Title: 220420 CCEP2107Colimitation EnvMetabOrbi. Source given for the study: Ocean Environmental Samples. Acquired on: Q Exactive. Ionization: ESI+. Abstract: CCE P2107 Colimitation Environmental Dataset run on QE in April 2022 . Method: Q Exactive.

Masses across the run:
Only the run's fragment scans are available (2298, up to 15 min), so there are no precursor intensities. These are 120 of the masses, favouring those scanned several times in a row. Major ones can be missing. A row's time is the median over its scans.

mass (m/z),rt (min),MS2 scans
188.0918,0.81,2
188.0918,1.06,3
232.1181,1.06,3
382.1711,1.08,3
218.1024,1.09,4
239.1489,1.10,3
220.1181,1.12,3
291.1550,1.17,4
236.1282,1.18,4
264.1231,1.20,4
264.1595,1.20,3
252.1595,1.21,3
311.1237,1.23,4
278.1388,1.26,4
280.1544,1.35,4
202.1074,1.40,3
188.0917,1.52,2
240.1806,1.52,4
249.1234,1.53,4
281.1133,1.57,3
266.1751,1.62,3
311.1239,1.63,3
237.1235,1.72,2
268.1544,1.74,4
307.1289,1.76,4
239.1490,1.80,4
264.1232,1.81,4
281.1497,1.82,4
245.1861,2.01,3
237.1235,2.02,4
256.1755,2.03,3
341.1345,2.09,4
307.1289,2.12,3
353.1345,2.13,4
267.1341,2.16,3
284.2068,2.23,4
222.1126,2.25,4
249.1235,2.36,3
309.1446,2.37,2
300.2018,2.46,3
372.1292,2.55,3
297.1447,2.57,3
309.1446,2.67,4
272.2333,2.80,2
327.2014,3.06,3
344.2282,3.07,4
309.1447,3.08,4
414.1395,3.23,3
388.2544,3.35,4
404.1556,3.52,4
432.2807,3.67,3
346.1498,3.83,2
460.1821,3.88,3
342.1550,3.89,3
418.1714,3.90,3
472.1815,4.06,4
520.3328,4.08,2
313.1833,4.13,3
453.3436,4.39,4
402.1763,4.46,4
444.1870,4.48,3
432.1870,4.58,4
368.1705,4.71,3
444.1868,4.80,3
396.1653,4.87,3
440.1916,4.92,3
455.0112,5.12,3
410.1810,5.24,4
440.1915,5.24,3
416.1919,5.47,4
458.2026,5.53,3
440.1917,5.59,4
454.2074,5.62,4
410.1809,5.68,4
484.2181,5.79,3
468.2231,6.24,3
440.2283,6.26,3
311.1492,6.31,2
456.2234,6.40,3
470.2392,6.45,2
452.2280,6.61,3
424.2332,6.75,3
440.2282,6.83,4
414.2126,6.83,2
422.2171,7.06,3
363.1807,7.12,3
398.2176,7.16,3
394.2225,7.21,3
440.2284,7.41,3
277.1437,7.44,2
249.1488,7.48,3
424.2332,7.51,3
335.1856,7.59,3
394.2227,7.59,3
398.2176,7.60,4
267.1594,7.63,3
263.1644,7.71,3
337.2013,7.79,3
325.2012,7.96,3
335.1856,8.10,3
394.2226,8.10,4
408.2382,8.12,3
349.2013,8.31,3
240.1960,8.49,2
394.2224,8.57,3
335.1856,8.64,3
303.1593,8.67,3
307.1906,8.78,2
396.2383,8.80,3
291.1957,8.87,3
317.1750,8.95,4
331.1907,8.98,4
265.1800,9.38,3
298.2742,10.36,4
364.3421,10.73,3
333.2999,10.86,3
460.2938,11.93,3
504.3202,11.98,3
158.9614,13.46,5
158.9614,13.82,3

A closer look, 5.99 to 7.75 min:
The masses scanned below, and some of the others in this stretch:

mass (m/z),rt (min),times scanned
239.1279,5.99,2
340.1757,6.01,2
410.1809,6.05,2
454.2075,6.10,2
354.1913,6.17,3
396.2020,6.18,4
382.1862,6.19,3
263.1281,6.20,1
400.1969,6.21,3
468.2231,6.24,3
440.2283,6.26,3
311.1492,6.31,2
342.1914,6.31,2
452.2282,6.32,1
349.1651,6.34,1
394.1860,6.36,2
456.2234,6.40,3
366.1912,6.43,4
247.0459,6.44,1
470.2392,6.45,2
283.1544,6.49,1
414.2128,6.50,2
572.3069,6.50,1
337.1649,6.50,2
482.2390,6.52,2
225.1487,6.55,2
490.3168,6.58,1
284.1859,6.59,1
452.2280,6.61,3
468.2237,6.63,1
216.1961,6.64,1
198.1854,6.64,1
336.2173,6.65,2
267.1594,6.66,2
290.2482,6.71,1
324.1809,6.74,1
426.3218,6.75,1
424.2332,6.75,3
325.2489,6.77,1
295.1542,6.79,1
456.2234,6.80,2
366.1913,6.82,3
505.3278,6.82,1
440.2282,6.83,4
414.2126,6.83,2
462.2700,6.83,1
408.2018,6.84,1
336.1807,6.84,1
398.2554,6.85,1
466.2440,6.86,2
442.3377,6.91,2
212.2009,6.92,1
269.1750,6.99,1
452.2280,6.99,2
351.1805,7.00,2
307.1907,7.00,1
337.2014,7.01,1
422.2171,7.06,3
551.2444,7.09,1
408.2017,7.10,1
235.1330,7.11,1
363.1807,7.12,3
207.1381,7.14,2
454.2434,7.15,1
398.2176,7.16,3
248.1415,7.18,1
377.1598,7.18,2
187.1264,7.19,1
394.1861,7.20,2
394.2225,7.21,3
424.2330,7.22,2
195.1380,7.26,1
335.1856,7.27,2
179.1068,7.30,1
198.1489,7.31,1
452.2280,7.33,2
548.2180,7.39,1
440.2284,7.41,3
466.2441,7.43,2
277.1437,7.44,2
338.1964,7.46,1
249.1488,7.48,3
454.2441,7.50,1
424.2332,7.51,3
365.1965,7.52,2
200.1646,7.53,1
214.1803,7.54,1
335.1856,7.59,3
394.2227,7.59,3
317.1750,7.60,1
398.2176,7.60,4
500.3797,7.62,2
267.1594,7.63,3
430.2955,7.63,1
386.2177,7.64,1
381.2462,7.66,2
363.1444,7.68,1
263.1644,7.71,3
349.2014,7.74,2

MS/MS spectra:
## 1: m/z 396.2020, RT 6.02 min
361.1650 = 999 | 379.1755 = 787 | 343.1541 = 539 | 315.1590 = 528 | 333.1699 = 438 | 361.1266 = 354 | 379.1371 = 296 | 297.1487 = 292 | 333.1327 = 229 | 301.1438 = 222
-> Ion C20H30NO7+, likely [M+NH4]+ of C20H26O7; structure open.
Annotated peaks: m/z 297.1487 C19H21O3+ | m/z 301.1438 C18H21O4+ | m/z 315.1590 C19H23O4+ | m/z 333.1327 C18H21O6+ | m/z 333.1699 C19H25O5+ (CH5NO2 lost) | m/z 343.1541 C20H23O5+ (2 H2O + NH3 lost) | m/z 361.1650 C20H25O6+ (H2O + NH3 lost) | m/z 379.1755 C20H27O7+ (NH3 lost)

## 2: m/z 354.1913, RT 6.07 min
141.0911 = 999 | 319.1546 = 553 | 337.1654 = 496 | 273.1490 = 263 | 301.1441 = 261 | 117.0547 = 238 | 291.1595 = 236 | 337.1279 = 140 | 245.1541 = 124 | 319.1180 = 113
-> Ion C18H28NO6+, likely [M+NH4]+ of C18H24O6; structure open.
Chance of each structure for C18H24O6 [M+NH4]+: CC(O)C1OC(=O)CC2C3(C)CCCC4(C)C(=O)OC(C43)C3OC132 (in silico): 7% | CC1C2OC(=O)C3C(=O)C(C)(O)OC2C2CCCCC2C1(C)C3=O: 6% | other: 87%
Annotated peaks: m/z 117.0547 C5H9O3+ | m/z 141.0911 C8H13O2+ | m/z 245.1541 C16H21O2+ (C2H7NO4 lost) | m/z 273.1490 C17H21O3+ | m/z 291.1595 C17H23O4+ (CH5NO2 lost) | m/z 301.1441 C18H21O4+ (2 H2O + NH3 lost) | m/z 319.1546 C18H23O5+ (H2O + NH3 lost) | m/z 337.1654 C18H25O6+ (NH3 lost)

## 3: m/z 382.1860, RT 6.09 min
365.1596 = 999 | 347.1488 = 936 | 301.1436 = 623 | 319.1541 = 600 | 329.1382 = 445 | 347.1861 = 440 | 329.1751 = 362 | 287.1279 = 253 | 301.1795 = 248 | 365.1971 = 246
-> The ion is C19H28NO7+.
Annotated peaks: m/z 287.1279 C17H19O4+ | m/z 301.1436 C18H21O4+ | m/z 319.1541 C18H23O5+ (CH5NO2 lost) | m/z 329.1382 C19H21O5+ (2 H2O + NH3 lost) | m/z 347.1488 C19H23O6+ (H2O + NH3 lost) | m/z 365.1596 C19H25O7+ (NH3 lost)

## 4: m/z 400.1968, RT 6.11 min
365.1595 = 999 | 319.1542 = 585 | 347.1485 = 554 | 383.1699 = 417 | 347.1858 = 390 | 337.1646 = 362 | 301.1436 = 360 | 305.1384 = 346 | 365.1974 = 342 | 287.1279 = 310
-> Ion C19H30NO8+, likely [M+NH4]+ of C19H26O8; structure open.
Annotated peaks: m/z 287.1279 C17H19O4+ | m/z 301.1436 C18H21O4+ | m/z 305.1384 C17H21O5+ | m/z 319.1542 C18H23O5+ | m/z 337.1646 C18H25O6+ (CH5NO2 lost) | m/z 347.1485 C19H23O6+ (2 H2O + NH3 lost) | m/z 365.1595 C19H25O7+ (H2O + NH3 lost) | m/z 383.1699 C19H27O8+ (NH3 lost)

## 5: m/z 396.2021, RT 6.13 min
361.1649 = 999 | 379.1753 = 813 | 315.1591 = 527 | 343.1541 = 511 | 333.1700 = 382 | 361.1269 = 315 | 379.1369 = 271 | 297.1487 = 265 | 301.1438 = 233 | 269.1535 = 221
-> Ion C20H30NO7+, likely [M+NH4]+ of C20H26O7; structure open.
Annotated peaks: m/z 269.1535 C18H21O2+ | m/z 297.1487 C19H21O3+ | m/z 301.1438 C18H21O4+ | m/z 315.1591 C19H23O4+ | m/z 333.1700 C19H25O5+ (CH5NO2 lost) | m/z 343.1541 C20H23O5+ (2 H2O + NH3 lost) | m/z 361.1649 C20H25O6+ (H2O + NH3 lost) | m/z 379.1753 C20H27O7+ (NH3 lost)

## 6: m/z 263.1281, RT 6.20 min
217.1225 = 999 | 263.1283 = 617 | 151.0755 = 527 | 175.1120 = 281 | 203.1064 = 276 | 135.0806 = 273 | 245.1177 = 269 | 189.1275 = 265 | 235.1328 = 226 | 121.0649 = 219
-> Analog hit: Terrecyclic Acid | C=C1C(=O)CC2C3CCC(C(=O)O)C12CC3(C)C | [M+H]+ | delta +13.9793 | +O -H2. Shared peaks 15, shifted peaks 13. Likely C15H18O4, observed as [M+H]+. The link is tentative.
Annotated peaks: m/z 121.0649 C8H9O+ (C7H10O3 lost) | m/z 135.0806 C9H11O+ (C6H8O3 lost) | m/z 151.0755 C9H11O2+ (C6H8O2 lost) | m/z 175.1120 C12H15O+ (C3H4O3 lost) | m/z 189.1275 C13H17O+ (C2H2O3 lost) | m/z 203.1064 C13H15O2+ (C2H4O2 lost) | m/z 217.1225 C14H17O2+ (CH2O2 lost) | m/z 235.1328 C14H19O3+ (CO lost) | m/z 245.1177 C15H17O3+ (H2O lost) | m/z 263.1283 C15H19O4+ (precursor)

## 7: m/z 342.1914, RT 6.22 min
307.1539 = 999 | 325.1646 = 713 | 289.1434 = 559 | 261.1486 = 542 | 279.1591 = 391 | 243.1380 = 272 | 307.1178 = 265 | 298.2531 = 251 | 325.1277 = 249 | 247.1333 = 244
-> Ion C17H28NO6+, likely [M+NH4]+ of C17H24O6; structure open.
Annotated peaks: m/z 243.1380 C16H19O2+ | m/z 247.1333 C15H19O3+ | m/z 261.1486 C16H21O3+ | m/z 279.1591 C16H23O4+ (CH5NO2 lost) | m/z 289.1434 C17H21O4+ (2 H2O + NH3 lost) | m/z 307.1539 C17H23O5+ (H2O + NH3 lost) | m/z 325.1646 C17H25O6+ (NH3 lost)

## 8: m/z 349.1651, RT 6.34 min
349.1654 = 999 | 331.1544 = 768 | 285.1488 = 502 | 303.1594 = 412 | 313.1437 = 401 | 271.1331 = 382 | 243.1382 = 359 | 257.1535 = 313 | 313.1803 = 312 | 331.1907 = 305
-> The ion is C19H25O6+.
Annotated peaks: m/z 243.1382 C16H19O2+ (C3H6O4 lost) | m/z 257.1535 C17H21O2+ (C2H4O4 lost) | m/z 271.1331 C17H19O3+ (C2H6O3 lost) | m/z 285.1488 C18H21O3+ (CH2O2 + H2O lost) | m/z 303.1594 C18H23O4+ (CH2O2 lost) | m/z 313.1437 C19H21O4+ (2 H2O lost) | m/z 331.1544 C19H23O5+ (H2O lost) | m/z 349.1654 C19H25O6+ (precursor)

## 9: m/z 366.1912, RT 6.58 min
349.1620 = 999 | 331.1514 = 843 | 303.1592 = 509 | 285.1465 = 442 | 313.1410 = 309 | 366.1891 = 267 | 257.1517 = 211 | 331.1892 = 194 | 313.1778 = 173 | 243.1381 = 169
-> Formula: undetermined. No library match.

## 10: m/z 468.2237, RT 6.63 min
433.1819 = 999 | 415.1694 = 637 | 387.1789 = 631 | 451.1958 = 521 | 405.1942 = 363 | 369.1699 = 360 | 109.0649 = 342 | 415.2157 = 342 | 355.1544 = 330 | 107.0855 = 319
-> The ion is C23H34NO9+.
Annotated peaks: m/z 107.0855 C8H11+ | m/z 109.0649 C7H9O+ | m/z 355.1544 C21H23O5+ | m/z 369.1699 C22H25O5+ | m/z 451.1958 C23H31O9+ (NH3 lost)

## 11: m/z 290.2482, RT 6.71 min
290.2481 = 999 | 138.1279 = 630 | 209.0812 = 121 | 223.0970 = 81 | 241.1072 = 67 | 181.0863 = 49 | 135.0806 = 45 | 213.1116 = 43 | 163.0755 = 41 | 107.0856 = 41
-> Best ion formula, uncertain: C19H32NO+. Another ion of the same compound would help confirm this.
Annotated peaks: m/z 107.0856 C8H11+ (C11H21NO lost) | m/z 135.0806 C9H11O+ (C10H21N lost) | m/z 138.1279 C9H16N+ (C10H16O lost) | m/z 290.2481 C19H32NO+ (precursor)

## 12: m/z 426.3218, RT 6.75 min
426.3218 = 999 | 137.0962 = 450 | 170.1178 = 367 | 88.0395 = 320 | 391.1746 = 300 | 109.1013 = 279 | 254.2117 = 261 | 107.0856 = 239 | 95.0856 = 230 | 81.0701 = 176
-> The ion is C24H44NO5+. This scan alone may not settle the call.
Annotated peaks: m/z 81.0701 C6H9+ | m/z 88.0395 C3H6NO2+ | m/z 95.0856 C7H11+ | m/z 107.0856 C8H11+ | m/z 109.1013 C8H13+ | m/z 137.0962 C9H13O+ | m/z 170.1178 C9H16NO2+ | m/z 254.2117 C15H28NO2+ (C9H16O3 lost) | m/z 426.3218 C24H44NO5+ (precursor)

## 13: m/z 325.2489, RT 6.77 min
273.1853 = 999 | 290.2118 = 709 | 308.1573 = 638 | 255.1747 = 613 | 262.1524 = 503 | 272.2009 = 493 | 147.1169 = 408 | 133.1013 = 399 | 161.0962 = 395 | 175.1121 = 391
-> Best ion formula, uncertain: C18H33N2O3+. This spectrum alone may not be enough to confirm it.
Annotated peaks: m/z 147.1169 C11H15+ (C7H18N2O3 lost) | m/z 161.0962 C11H13O+ | m/z 175.1121 C12H15O+ | m/z 272.2009 C18H26NO+ (2 H2O + NH3 lost) | m/z 290.2118 C18H28NO2+ (H2O + NH3 lost)

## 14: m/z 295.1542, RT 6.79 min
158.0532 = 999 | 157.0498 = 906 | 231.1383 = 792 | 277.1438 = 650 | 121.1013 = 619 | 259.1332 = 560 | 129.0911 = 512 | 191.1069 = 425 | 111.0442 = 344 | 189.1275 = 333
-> Ion C16H23O5+, likely [M+H]+ of C16H22O5; structure open.
Annotated peaks: m/z 111.0442 C6H7O2+ (C10H16O3 lost) | m/z 129.0911 C7H13O2+ (C9H10O3 lost) | m/z 157.0498 C7H9O4+ (C9H14O lost) | m/z 189.1275 C13H17O+ (C3H6O4 lost) | m/z 191.1069 C12H15O2+ (C4H8O3 lost) | m/z 231.1383 C15H19O2+ (CH2O2 + H2O lost) | m/z 259.1332 C16H19O3+ (2 H2O lost) | m/z 277.1438 C16H21O4+ (H2O lost)

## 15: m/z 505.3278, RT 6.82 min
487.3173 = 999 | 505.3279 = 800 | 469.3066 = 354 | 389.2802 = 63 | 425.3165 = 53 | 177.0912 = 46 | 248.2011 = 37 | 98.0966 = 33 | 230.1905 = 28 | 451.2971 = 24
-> The ion is C28H45N2O6+.
Annotated peaks: m/z 177.0912 C11H13O2+ | m/z 389.2802 C23H37N2O3+ (C5H8O3 lost) | m/z 425.3165 C27H41N2O2+ (CH4O4 lost) | m/z 469.3066 C28H41N2O4+ (2 H2O lost) | m/z 487.3173 C28H43N2O5+ (H2O lost) | m/z 505.3279 C28H45N2O6+ (precursor)

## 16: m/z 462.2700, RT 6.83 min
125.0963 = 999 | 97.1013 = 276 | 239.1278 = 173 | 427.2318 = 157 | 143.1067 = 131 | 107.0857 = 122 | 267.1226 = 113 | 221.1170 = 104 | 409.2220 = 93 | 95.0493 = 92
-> Ion C22H40NO9+, likely [M+NH4]+ of C22H36O9; structure open.
Annotated peaks: m/z 95.0493 C6H7O+ | m/z 97.1013 C7H13+ | m/z 107.0857 C8H11+ | m/z 125.0963 C8H13O+ | m/z 143.1067 C8H15O2+ | m/z 221.1170 C13H17O3+ | m/z 239.1278 C13H19O4+ | m/z 409.2220 C22H33O7+ (2 H2O + NH3 lost)

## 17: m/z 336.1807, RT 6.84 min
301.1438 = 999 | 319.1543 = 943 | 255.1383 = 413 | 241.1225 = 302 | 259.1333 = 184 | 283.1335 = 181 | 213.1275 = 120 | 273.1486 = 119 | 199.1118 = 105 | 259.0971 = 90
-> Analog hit: 11a-Hydroxy-4,4,9-trimethyl-9-vinyl-1,2,3,4,9,10,11,11a-octahydrodibenzo[c,e]oxepine-5,7-dione | C=CC1(C)C=C2C(=O)OC(=O)C3=C(CCCC3(C)C)C2(O)CC1 | [M+NH4]+ | delta +1.9793 | +O -CH2. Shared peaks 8, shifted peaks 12. So [M+NH4]+ of C18H22O5. The formula is firmer than the structure.
Annotated peaks: m/z 199.1118 C14H15O+ (C4H11NO4 lost) | m/z 241.1225 C16H17O2+ | m/z 255.1383 C17H19O2+ | m/z 273.1486 C17H21O3+ (CH5NO2 lost) | m/z 283.1335 C18H19O3+ (2 H2O + NH3 lost) | m/z 301.1438 C18H21O4+ (H2O + NH3 lost) | m/z 319.1543 C18H23O5+ (NH3 lost)

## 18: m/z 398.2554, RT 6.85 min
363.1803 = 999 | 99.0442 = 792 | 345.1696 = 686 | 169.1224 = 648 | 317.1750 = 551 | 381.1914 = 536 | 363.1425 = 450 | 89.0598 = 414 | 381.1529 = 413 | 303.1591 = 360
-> Small ions: 169.1224 C10H17O2+, 99.0442 C5H7O2+, 89.0598 C4H9O2+. Often a marker: 89.0598 (polyethylene glycol unit); isomers are possible. Formula: undetermined. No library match.

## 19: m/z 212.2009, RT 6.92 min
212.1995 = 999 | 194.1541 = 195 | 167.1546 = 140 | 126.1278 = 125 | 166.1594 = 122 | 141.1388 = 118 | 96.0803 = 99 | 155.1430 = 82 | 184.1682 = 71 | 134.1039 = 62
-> Precursor loses C2H6O to 166.1594. Small ions: 167.1546 C10H19N2+, 166.1594 C11H20N+, 155.1430 C10H19O+, 141.1388 C8H17N2+, 126.1278 C8H16N+. Formula: undetermined. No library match.

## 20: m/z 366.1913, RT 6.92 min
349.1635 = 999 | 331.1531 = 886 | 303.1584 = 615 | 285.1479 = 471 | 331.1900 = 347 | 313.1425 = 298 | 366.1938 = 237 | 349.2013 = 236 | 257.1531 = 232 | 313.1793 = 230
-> Ion C19H28NO6+, likely [M+NH4]+ of C19H24O6; structure open.

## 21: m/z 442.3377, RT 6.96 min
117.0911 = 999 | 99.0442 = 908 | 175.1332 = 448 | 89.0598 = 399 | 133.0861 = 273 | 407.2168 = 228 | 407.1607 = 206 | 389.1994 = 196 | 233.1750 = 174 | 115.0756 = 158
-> [M+NH4]+ of C21H44O8; a weak lead is PPG (7), CC(O)COC(C)COC(C)COC(C)COC(C)COC(C)COC(C)CO or something close to it.
Chance of each structure for C21H44O8 [M+NH4]+: PPG (7), CC(O)COC(C)COC(C)COC(C)COC(C)COC(C)COC(C)CO: 8% | OCCCOCCCOCCCOCCCOCCCOCCCOCCCO: 3% | other: 89%
Annotated peaks: m/z 89.0598 C4H9O2+ | m/z 99.0442 C5H7O2+ | m/z 115.0756 C6H11O2+ | m/z 117.0911 C6H13O2+ | m/z 175.1332 C9H19O3+ | m/z 233.1750 C12H25O4+

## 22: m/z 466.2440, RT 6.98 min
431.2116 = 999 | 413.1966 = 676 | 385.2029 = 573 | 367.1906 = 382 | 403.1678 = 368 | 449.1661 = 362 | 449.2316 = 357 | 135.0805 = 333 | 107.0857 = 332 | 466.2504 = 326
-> Ion C24H36NO8+, likely [M+NH4]+ of C24H32O8; structure open.
Annotated peaks: m/z 107.0857 C8H11+ | m/z 135.0805 C9H11O+ | m/z 367.1906 C23H27O4+ | m/z 413.1966 C24H29O6+ (2 H2O + NH3 lost)

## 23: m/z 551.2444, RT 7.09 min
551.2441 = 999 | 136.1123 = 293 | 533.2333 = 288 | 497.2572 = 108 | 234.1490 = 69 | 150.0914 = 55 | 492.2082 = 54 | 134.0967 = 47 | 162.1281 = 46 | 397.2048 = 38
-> Precursor loses H2O to 533.2333. Small ions: 162.1281 C11H16N+, 150.0914 C9H12NO+, 136.1123 C9H14N+, 134.0967 C9H12N+. Formula: undetermined. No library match.

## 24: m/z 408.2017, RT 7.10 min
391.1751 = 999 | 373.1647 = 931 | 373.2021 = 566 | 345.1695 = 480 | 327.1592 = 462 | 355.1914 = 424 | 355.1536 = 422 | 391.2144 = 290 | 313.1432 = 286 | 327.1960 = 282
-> Ion C21H30NO7+, likely [M+NH4]+ of C21H26O7; structure open.
Annotated peaks: m/z 313.1432 C19H21O4+ | m/z 327.1592 C20H23O4+ | m/z 345.1695 C20H25O5+ (CH5NO2 lost) | m/z 355.1536 C21H23O5+ (2 H2O + NH3 lost) | m/z 373.1647 C21H25O6+ (H2O + NH3 lost) | m/z 391.1751 C21H27O7+ (NH3 lost)

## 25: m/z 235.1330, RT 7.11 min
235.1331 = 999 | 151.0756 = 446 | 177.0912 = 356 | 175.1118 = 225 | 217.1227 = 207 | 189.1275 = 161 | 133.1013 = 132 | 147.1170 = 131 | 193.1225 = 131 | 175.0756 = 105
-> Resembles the [M+H-2H2O]+ spectrum of Dihydroartemisinin (CC1CCC2C(C)C(O)OC3OC4(C)CCC1C32OO4, m/z 249.1485); the precursor differs by -CH2. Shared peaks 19, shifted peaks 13. Ion formula C14H19O3+. The link is tentative.
Annotated peaks: m/z 147.1170 C11H15+ (C3H4O3 lost) | m/z 151.0756 C9H11O2+ (C5H8O lost) | m/z 175.1118 C12H15O+ (C2H4O2 lost) | m/z 177.0912 C11H13O2+ (C3H6O lost) | m/z 189.1275 C13H17O+ (CH2O2 lost) | m/z 217.1227 C14H17O2+ (H2O lost) | m/z 235.1331 C14H19O3+ (precursor)

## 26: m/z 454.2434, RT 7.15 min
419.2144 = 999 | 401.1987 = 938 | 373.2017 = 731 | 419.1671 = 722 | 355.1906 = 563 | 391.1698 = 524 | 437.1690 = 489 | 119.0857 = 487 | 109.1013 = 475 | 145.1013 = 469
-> The ion is C23H36NO8+.
Annotated peaks: m/z 109.1013 C8H13+ | m/z 119.0857 C9H11+ | m/z 145.1013 C11H13+ | m/z 355.1906 C22H27O4+ | m/z 373.2017 C22H29O5+

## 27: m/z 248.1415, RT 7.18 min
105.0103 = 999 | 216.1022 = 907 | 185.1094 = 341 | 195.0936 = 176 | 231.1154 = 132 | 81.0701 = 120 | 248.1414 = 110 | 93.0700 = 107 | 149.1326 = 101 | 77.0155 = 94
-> Best ion formula, uncertain: C12H23ClNO2+.
Annotated peaks: m/z 77.0155 C3H6Cl+ (C9H17NO2 lost) | m/z 81.0701 C6H9+ (C6H14ClNO2 lost) | m/z 93.0700 C7H9+ | m/z 105.0103 C4H6ClO+ (C8H17NO lost) | m/z 149.1326 C11H17+ | m/z 185.1094 C11H18Cl+ (CH5NO2 lost) | m/z 195.0936 C12H16Cl+ (2 H2O + NH3 lost) | m/z 231.1154 C12H20ClO2+ (NH3 lost) | m/z 248.1414 C12H23ClNO2+ (precursor)

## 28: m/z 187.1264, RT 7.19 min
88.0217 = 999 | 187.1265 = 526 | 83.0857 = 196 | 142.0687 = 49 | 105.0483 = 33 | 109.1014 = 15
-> [M+H]+ of C9H18N2S, probably 3-cyclohexyl-1,1-dimethylthiourea, CN(C)C(=S)NC1CCCCC1.
Chance of each structure for C9H18N2S [M+H]+: 3-cyclohexyl-1,1-dimethylthiourea, CN(C)C(=S)NC1CCCCC1: 76% | other: 24%
Annotated peaks: m/z 83.0857 C6H11+ (C3H8N2S lost) | m/z 88.0217 C3H6NS+ (C6H13N lost) | m/z 142.0687 C7H12NS+ (C2H7N lost) | m/z 187.1265 C9H19N2S+ (precursor)

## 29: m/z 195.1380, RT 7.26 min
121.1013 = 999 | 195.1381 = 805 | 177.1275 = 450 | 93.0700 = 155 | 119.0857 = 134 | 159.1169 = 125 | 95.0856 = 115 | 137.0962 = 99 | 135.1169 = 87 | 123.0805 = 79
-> The ion is C12H19O2+.
Annotated peaks: m/z 93.0700 C7H9+ (C5H10O2 lost) | m/z 95.0856 C7H11+ (C5H8O2 lost) | m/z 119.0857 C9H11+ (C3H8O2 lost) | m/z 123.0805 C8H11O+ (C4H8O lost) | m/z 135.1169 C10H15+ (C2H4O2 lost) | m/z 137.0962 C9H13O+ (C3H6O lost) | m/z 159.1169 C12H15+ (2 H2O lost) | m/z 177.1275 C12H17O+ (H2O lost) | m/z 195.1381 C12H19O2+ (precursor)

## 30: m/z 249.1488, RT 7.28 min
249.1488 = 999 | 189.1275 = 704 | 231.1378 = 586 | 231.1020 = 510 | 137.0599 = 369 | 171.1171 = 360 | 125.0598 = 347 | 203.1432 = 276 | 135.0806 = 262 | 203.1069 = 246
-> Ion C15H21O3+, likely [M+H]+ of C15H20O3; structure open.
Annotated peaks: m/z 125.0598 C7H9O2+ (C8H12O lost) | m/z 135.0806 C9H11O+ (C6H10O2 lost) | m/z 137.0599 C8H9O2+ (C7H12O lost) | m/z 171.1171 C13H15+ (C2H6O3 lost) | m/z 189.1275 C13H17O+ (C2H4O2 lost) | m/z 203.1069 C13H15O2+ (C2H6O lost) | m/z 203.1432 C14H19O+ (CH2O2 lost) | m/z 231.1378 C15H19O2+ (H2O lost) | m/z 249.1488 C15H21O3+ (precursor)

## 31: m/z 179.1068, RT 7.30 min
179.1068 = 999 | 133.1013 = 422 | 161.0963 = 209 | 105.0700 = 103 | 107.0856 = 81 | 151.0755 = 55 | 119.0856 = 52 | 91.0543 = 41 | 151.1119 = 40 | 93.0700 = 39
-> The ion is C11H15O2+.
Annotated peaks: m/z 91.0543 C7H7+ (C4H8O2 lost) | m/z 93.0700 C7H9+ (C4H6O2 lost) | m/z 105.0700 C8H9+ (C3H6O2 lost) | m/z 107.0856 C8H11+ (C3H4O2 lost) | m/z 119.0856 C9H11+ (C2H4O2 lost) | m/z 151.0755 C9H11O2+ (C2H4 lost) | m/z 151.1119 C10H15O+ (CO lost) | m/z 161.0963 C11H13O+ (H2O lost) | m/z 179.1068 C11H15O2+ (precursor)

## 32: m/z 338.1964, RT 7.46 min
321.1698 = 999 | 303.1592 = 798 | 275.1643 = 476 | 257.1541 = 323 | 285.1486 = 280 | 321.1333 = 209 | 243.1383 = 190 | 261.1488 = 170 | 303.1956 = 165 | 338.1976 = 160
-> Ion C18H28NO5+, likely [M+NH4]+ of C18H24O5; structure open.
Annotated peaks: m/z 243.1383 C16H19O2+ | m/z 257.1541 C17H21O2+ | m/z 261.1488 C16H21O3+ (C2H7NO2 lost) | m/z 275.1643 C17H23O3+ (CH5NO2 lost) | m/z 285.1486 C18H21O3+ (2 H2O + NH3 lost) | m/z 303.1592 C18H23O4+ (H2O + NH3 lost) | m/z 321.1698 C18H25O5+ (NH3 lost) | m/z 338.1976 C18H28NO5+ (precursor)

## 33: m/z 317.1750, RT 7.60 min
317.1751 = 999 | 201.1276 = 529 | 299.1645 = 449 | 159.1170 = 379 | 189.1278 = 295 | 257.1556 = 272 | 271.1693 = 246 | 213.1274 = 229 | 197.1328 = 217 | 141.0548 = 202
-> The ion is C19H25O4+. This scan alone may not settle the call.
Annotated peaks: m/z 141.0548 C7H9O3+ (C12H16O lost) | m/z 159.1170 C12H15+ (C7H10O4 lost) | m/z 189.1278 C13H17O+ (C6H8O3 lost) | m/z 197.1328 C15H17+ (C4H8O4 lost) | m/z 201.1276 C14H17O+ (C5H8O3 lost) | m/z 213.1274 C15H17O+ (C4H8O3 lost) | m/z 271.1693 C18H23O2+ (CH2O2 lost) | m/z 299.1645 C19H23O3+ (H2O lost) | m/z 317.1751 C19H25O4+ (precursor)

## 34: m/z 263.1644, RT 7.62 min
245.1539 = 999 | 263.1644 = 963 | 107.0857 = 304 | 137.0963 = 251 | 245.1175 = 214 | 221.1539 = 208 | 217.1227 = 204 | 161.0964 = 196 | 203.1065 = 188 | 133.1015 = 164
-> Tentatively CC1CCCC=CC2CC(O)CC2C(O)C=CC(=O)O1 (C16H24O4, [M+H-H2O]+).
Chance of each structure for C16H24O4 [M+H-H2O]+: CC1CCCC=CC2CC(O)CC2C(O)C=CC(=O)O1: 61% | other: 39%
Annotated peaks: m/z 107.0857 C8H11+ (C8H12O3 lost) | m/z 137.0963 C9H13O+ (C7H10O2 lost) | m/z 161.0964 C11H13O+ (C5H10O2 lost) | m/z 203.1065 C13H15O2+ (C3H8O lost) | m/z 217.1227 C14H17O2+ (C2H6O lost) | m/z 221.1539 C14H21O2+ (C2H2O lost) | m/z 245.1539 C16H21O2+ (H2O lost) | m/z 263.1644 C16H23O3+ (precursor)

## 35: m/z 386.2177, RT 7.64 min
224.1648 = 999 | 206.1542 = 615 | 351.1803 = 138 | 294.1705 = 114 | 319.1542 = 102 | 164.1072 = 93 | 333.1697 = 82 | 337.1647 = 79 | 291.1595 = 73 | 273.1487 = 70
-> The ion is C19H32NO7+.
Annotated peaks: m/z 164.1072 C10H14NO+ | m/z 206.1542 C13H20NO+ (C6H12O6 lost) | m/z 224.1648 C13H22NO2+ (C6H10O5 lost) | m/z 273.1487 C17H21O3+ | m/z 291.1595 C17H23O4+ | m/z 294.1705 C16H24NO4+ (C3H8O3 lost) | m/z 319.1542 C18H23O5+ | m/z 333.1697 C19H25O5+ (2 H2O + NH3 lost) | m/z 337.1647 C18H25O6+ | m/z 351.1803 C19H27O6+ (H2O + NH3 lost)

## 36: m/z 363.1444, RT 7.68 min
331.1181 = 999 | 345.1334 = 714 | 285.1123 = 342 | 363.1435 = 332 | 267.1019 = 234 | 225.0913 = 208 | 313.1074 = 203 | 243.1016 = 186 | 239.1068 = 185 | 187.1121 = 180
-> The ion is C19H23O7+.
Annotated peaks: m/z 187.1121 C13H15O+ (C6H8O6 lost) | m/z 225.0913 C15H13O2+ (C4H10O5 lost) | m/z 239.1068 C16H15O2+ (C3H8O5 lost) | m/z 243.1016 C15H15O3+ (C4H8O4 lost) | m/z 267.1019 C17H15O3+ | m/z 285.1123 C17H17O4+ (C2H6O3 lost) | m/z 313.1074 C18H17O5+ | m/z 331.1181 C18H19O6+ (CH4O lost) | m/z 345.1334 C19H21O6+ (H2O lost) | m/z 363.1435 C19H23O7+ (precursor)

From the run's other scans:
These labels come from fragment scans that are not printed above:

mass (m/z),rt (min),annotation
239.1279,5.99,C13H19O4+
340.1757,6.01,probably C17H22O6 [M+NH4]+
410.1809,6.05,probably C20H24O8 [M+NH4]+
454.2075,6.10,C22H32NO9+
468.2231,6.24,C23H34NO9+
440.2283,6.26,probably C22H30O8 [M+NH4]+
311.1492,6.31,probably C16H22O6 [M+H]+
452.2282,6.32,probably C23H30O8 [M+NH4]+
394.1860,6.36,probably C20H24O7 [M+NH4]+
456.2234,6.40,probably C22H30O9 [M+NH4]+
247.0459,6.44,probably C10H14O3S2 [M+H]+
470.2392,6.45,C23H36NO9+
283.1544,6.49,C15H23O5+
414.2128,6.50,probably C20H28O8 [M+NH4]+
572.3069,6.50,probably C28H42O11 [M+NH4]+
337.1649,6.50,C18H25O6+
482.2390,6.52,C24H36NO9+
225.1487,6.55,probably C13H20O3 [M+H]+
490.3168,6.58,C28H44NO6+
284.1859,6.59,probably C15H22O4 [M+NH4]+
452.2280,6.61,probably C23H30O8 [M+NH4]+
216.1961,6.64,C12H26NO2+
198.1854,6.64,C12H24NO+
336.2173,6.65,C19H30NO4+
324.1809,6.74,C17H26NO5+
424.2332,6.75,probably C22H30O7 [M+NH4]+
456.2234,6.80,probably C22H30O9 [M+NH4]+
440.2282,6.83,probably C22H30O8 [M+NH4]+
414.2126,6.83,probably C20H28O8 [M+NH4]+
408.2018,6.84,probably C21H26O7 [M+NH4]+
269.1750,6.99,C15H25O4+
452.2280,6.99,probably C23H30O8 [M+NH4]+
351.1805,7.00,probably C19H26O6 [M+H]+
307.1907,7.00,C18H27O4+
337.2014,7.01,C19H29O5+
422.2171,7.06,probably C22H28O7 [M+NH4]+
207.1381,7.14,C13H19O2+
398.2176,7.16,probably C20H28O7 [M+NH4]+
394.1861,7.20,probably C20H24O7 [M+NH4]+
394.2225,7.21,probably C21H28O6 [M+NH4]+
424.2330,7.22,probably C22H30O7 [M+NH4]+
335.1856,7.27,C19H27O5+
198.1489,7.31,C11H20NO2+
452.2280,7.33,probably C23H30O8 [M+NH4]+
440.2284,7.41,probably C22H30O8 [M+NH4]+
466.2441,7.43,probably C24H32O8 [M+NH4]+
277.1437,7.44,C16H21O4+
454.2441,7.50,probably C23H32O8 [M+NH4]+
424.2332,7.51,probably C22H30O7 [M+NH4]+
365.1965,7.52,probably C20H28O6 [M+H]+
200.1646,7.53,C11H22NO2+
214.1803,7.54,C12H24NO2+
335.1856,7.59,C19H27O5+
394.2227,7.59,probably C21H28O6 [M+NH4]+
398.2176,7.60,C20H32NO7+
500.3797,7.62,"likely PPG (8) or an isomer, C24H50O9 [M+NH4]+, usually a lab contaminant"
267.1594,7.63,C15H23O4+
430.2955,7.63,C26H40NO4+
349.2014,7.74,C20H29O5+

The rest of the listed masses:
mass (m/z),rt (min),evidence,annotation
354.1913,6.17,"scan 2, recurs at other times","probably C18H24O6 [M+NH4]+ (perhaps background, or a peak's tail)"
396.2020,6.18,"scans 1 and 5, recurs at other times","probably C20H26O7 [M+NH4]+ (perhaps background, or a peak's tail)"
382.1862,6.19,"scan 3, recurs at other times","C19H28NO7+ (perhaps background, or a peak's tail)"
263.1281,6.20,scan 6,probably C15H18O4 [M+H]+
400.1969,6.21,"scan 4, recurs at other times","probably C19H26O8 [M+NH4]+ (perhaps background, or a peak's tail)"
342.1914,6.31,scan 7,probably C17H24O6 [M+NH4]+
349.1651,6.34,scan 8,C19H25O6+
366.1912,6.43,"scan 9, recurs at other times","no label (perhaps background, or a peak's tail)"
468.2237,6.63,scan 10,C23H34NO9+
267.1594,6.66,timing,probably [M+H]+ of the molecule that gives 284.1859 (C15H22O4)
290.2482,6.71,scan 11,tentatively C19H32NO+
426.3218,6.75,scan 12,probably C24H44NO5+
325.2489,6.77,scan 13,tentatively C18H33N2O3+
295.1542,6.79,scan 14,probably C16H22O5 [M+H]+
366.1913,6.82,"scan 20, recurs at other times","probably C19H24O6 [M+NH4]+ (perhaps background, or a peak's tail)"
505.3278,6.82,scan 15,C28H45N2O6+
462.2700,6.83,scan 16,probably C22H36O9 [M+NH4]+
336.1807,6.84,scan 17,probably C18H22O5 [M+NH4]+
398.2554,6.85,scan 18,no label
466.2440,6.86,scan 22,probably C24H32O8 [M+NH4]+
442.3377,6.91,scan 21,"tentatively PPG (7) or an isomer, C21H44O8 [M+NH4]+, usually a lab contaminant"
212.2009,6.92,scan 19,no label
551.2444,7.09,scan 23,no label
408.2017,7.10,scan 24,probably C21H26O7 [M+NH4]+
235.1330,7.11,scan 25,C14H19O3+
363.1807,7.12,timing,probably [M+H-H2O]+ of the molecule that gives 398.2176 (C20H28O7)
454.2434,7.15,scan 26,C23H36NO8+
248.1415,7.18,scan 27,tentatively C12H23ClNO2+
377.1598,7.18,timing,probably [M+H]+ of the molecule that gives 394.1861 (C20H24O7)
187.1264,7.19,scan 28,"likely 3-cyclohexyl-1,1-dimethylthiourea, C9H18N2S [M+H]+"
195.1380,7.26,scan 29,C12H19O2+
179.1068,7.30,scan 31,C11H15O2+
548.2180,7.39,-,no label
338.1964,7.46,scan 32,probably C18H24O5 [M+NH4]+
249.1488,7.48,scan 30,probably C15H20O3 [M+H]+
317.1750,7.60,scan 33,probably C19H25O4+
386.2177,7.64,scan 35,C19H32NO7+
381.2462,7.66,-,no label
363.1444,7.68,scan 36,C19H23O7+
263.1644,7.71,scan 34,"tentatively CC1CCCC=CC2CC(O)CC2C(O)C=CC(=O)O1, C16H24O4 [M+H-H2O]+"

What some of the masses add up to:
- At 6.59 min, 2 masses probably come from one molecule, C15H22O4: 284.1859 [M+NH4]+ and 267.1594 [M+H]+.
- At 7.16 min, 2 masses probably come from one molecule, C20H28O7: 398.2176 [M+NH4]+ and 363.1807 [M+H-H2O]+.
- At 7.20 min, 2 masses probably come from one molecule, C20H24O7: 394.1861 [M+NH4]+ and 377.1598 [M+H]+.